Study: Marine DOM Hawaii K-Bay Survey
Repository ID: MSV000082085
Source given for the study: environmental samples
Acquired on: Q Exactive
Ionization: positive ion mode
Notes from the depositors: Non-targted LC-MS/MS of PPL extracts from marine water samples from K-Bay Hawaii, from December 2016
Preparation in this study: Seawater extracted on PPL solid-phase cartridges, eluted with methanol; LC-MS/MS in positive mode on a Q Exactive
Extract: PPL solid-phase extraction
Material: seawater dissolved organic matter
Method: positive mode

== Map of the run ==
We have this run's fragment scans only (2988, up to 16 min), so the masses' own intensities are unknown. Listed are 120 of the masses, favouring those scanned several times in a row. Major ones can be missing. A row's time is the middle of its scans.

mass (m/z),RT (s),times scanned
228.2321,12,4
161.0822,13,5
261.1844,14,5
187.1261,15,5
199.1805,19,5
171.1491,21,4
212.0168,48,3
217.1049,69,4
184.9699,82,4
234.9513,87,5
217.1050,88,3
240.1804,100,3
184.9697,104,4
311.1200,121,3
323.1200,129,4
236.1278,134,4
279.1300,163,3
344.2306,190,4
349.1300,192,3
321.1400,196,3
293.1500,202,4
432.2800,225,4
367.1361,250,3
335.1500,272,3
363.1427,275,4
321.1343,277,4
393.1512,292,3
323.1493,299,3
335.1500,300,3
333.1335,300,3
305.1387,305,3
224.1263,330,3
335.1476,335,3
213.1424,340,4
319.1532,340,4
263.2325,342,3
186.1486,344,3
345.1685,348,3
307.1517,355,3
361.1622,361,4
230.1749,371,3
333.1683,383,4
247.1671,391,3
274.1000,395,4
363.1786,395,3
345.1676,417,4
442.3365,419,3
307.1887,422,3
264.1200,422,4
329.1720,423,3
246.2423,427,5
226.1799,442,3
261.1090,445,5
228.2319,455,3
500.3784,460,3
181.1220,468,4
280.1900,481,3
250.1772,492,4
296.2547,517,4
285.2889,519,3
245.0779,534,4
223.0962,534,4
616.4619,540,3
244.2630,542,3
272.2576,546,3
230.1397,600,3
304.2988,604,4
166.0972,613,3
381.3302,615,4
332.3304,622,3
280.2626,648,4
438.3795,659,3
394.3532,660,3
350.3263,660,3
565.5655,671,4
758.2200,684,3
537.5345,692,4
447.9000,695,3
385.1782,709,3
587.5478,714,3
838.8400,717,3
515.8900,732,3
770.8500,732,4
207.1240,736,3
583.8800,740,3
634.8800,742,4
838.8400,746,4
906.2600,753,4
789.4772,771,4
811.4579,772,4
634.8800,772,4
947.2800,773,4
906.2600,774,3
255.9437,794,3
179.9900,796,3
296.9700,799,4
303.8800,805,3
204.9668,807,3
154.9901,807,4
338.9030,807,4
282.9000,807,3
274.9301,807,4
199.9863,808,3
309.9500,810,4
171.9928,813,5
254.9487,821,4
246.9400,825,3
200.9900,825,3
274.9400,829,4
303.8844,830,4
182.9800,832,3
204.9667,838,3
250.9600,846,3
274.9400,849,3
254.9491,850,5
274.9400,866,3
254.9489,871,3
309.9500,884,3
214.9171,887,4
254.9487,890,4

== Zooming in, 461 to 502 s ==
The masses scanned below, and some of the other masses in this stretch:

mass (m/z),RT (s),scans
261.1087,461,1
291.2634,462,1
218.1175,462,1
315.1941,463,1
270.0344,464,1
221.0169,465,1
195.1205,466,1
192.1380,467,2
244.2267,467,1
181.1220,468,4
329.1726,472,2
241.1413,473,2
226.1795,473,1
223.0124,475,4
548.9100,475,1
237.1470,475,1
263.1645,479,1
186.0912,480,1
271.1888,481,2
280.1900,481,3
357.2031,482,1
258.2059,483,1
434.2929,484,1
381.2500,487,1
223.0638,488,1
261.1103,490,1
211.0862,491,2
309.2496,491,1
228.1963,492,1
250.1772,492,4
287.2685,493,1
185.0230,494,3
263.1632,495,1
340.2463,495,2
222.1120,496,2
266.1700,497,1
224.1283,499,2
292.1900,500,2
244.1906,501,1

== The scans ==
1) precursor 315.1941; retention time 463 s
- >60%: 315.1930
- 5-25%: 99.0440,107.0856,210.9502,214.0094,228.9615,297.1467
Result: Small ions: 107.0856 C8H11+, 99.0440 C5H7O2+.

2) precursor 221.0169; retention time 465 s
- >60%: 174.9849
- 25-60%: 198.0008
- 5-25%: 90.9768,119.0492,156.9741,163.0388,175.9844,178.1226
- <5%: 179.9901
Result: Reads as inorganic or metal-containing ion.

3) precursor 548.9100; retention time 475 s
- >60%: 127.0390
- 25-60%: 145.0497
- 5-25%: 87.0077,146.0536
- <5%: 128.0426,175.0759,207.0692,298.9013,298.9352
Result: Small ions: 127.0390 C6H7O3+, 87.0077 C3H3O3+.

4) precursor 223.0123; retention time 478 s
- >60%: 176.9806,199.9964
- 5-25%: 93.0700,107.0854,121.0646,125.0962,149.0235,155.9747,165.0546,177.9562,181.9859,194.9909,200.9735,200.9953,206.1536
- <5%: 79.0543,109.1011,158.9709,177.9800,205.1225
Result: Reads as metal adduct ion.

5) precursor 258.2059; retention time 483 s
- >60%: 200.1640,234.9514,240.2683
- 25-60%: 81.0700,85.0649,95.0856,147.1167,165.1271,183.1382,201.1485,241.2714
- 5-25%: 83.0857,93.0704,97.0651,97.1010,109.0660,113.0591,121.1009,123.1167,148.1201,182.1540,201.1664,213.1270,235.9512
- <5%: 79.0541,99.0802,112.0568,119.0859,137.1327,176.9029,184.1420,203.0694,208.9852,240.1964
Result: Tentative composition C14H28NO3+.
Peak formulas, by exact mass:
  240.1964: C14H26NO2+ (loss of H2O)
  201.1485: C11H21O3+ (loss of C3H7N)
  200.1640: C11H22NO2+ (loss of C3H6O)
  183.1382: C11H19O2+ (loss of C3H9NO)
  182.1540: C11H20NO+ (loss of C3H8O2)
  165.1271: C11H17O+
  147.1167: C11H15+
  137.1327: C10H17+ (loss of C4H11NO3)
  123.1167: C9H15+ (loss of C5H13NO3)
  121.1009: C9H13+
  119.0859: C9H11+
  113.0591: C6H9O2+ (loss of C8H19NO)
  99.0802: C6H11O+ (loss of C8H17NO2)
  97.1010: C7H13+ (loss of C7H15NO3)
  97.0651: C6H9O+ (loss of C8H19NO2)
  95.0856: C7H11+ (loss of C7H17NO3)
  93.0704: C7H9+
  85.0649: C5H9O+ (loss of C9H19NO2)
  83.0857: C6H11+ (loss of C8H17NO3)
  81.0700: C6H9+ (loss of C8H19NO3)
  79.0541: C6H7+

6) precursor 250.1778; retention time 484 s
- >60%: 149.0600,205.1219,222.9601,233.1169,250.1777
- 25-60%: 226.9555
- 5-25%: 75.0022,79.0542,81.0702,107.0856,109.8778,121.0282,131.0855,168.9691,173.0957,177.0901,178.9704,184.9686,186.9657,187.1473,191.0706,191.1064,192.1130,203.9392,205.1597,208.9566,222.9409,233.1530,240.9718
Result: Ion formula C13H25NNaO2+; adduct and structure open. Another ion of the same compound would help confirm this. Some main peaks are unassigned, so the spectrum may be mixed.

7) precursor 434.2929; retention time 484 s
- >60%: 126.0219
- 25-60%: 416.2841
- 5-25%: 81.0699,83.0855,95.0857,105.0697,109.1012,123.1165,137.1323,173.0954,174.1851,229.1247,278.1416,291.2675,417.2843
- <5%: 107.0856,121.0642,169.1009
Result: A weak lead: FA 20:1;O amide of taurine, C22H43NO5S, [M+H]+.
Peak formulas, by exact mass:
  416.2841: C22H42NO4S+ (loss of H2O)
  291.2675: C20H35O+
  278.1416: C12H24NO4S+ (loss of C10H20O)
  229.1247: C12H21O2S+
  174.1851: C10H24NO+
  173.0954: C12H13O+
  169.1009: C13H13+
  137.1323: C10H17+
  126.0219: C2H8NO3S+
  123.1165: C9H15+
  121.0642: C8H9O+
  109.1012: C8H13+
  107.0856: C8H11+
  105.0697: C8H9+
  95.0857: C7H11+
  83.0855: C6H11+
  81.0699: C6H9+

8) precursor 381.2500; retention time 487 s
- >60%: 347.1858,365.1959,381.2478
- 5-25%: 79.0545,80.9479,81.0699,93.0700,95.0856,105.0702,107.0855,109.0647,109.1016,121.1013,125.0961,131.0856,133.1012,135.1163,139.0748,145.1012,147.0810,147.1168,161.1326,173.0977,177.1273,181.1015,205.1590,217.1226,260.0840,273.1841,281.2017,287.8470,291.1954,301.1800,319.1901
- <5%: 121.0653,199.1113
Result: Small ions: 161.1326 C12H17+, 147.1168 C11H15+, 145.1012 C11H13+, 135.1163 C10H15+, 133.1012 C10H13+, 131.0856 C10H11+, 125.0961 C8H13O+, 121.1013 C9H13+, 109.1016 C8H13+, 109.0647 C7H9O+, 107.0855 C8H11+, 105.0702 C8H9+, 95.0856 C7H11+, 93.0700 C7H9+, 81.0699 C6H9+, 79.0545 C6H7+.

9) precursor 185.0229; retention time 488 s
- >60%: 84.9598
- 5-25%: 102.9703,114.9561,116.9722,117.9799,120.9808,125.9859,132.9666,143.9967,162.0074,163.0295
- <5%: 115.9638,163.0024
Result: Reads as calcium adduct ion (CaC5H9N2O3+).

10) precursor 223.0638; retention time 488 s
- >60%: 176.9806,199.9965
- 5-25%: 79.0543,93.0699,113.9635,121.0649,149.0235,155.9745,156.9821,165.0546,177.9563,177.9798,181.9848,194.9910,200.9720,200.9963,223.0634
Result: Small ions: 121.0649 C8H9O+, 93.0699 C7H9+, 79.0543 C6H7+.

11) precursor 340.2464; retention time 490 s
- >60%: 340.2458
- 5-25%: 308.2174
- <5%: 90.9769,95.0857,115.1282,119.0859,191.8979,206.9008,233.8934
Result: Small ions: 119.0859 C9H11+, 95.0857 C7H11+.

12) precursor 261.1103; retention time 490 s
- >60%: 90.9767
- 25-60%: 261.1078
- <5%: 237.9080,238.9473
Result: Reads as inorganic or metal-containing ion.

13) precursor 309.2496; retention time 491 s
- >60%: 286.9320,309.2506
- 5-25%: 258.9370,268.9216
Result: Ion formula C16H34N2NaO2+; adduct and structure open. Another ion of the same compound would help confirm this.

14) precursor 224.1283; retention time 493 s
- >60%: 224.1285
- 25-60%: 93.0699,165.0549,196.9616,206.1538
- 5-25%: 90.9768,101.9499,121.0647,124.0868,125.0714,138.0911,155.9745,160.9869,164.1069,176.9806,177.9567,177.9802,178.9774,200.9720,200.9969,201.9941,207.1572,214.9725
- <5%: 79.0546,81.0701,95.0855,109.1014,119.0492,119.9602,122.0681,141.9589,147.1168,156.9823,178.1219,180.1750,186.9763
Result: Tentative composition C12H18NO3+.

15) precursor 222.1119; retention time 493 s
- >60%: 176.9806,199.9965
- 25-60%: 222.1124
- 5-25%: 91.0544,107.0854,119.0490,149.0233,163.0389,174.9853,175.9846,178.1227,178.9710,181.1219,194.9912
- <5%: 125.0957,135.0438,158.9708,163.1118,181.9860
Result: Tentative composition C12H16NO3+. This scan alone may not settle the call. Some main peaks are unassigned, so the spectrum may be mixed.

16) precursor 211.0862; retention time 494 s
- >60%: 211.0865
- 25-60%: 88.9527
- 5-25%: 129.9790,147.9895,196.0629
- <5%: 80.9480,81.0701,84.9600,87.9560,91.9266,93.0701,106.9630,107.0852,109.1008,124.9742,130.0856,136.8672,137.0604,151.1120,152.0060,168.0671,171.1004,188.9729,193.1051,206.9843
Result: Small ions: 137.0604 C8H9O2+, 109.1008 C8H13+, 107.0852 C8H11+, 93.0701 C7H9+, 81.0701 C6H9+.

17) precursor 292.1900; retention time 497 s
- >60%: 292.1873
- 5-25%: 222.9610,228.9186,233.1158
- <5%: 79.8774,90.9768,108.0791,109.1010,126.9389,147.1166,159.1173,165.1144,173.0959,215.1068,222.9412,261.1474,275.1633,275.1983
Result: Mass differences fit NH3 to 275.1633, CH5N to 261.1474, C3H9N to 233.1158. Small ions: 159.1173 C12H15+, 147.1166 C11H15+, 109.1010 C8H13+.

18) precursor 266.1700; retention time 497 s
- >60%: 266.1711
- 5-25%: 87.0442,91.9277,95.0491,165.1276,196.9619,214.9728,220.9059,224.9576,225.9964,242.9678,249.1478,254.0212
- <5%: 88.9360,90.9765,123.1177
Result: Small ions: 87.0442 C4H7O2+.

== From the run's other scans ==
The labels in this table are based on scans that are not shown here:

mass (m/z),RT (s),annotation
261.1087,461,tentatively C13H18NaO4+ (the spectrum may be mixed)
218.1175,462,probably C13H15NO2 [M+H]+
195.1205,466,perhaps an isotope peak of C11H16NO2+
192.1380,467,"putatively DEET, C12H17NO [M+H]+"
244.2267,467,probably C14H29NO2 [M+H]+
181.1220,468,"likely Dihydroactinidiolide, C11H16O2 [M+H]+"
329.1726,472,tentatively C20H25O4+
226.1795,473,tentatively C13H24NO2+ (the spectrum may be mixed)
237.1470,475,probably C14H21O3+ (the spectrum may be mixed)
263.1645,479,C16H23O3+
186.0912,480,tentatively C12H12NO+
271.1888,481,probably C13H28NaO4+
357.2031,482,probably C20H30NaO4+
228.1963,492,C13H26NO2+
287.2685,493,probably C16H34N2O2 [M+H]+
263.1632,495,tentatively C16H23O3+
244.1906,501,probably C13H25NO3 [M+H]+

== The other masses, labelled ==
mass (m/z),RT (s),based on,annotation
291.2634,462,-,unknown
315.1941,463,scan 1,unknown
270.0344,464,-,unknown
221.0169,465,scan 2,probably an inorganic or metal-containing ion
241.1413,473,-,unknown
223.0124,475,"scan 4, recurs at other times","probably a metal adduct ion (perhaps background, or a peak's tail)"
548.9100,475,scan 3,unknown
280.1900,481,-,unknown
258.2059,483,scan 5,tentatively C14H28NO3+
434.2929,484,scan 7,"tentatively FA 20:1;O amide of taurine, C22H43NO5S [M+H]+"
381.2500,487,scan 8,unknown
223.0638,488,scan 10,unknown
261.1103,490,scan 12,probably an inorganic or metal-containing ion
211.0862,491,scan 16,unknown
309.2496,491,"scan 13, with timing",probably [M+Na]+ of the molecule that gives 287.2685 (C16H34N2O2)
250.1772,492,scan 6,probably C13H25NNaO2+ (the spectrum may be mixed)
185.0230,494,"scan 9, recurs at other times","probably a calcium adduct ion (perhaps background, or a peak's tail)"
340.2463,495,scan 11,unknown
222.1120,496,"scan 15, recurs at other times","tentatively C12H16NO3+ (the spectrum may be mixed) (perhaps background, or a peak's tail)"
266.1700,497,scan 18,unknown
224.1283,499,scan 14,tentatively C12H18NO3+
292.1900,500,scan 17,unknown

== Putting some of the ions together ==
- At 493 s, 2 masses probably come from one molecule, C16H34N2O2: 287.2685 [M+H]+ and 309.2496 [M+Na]+.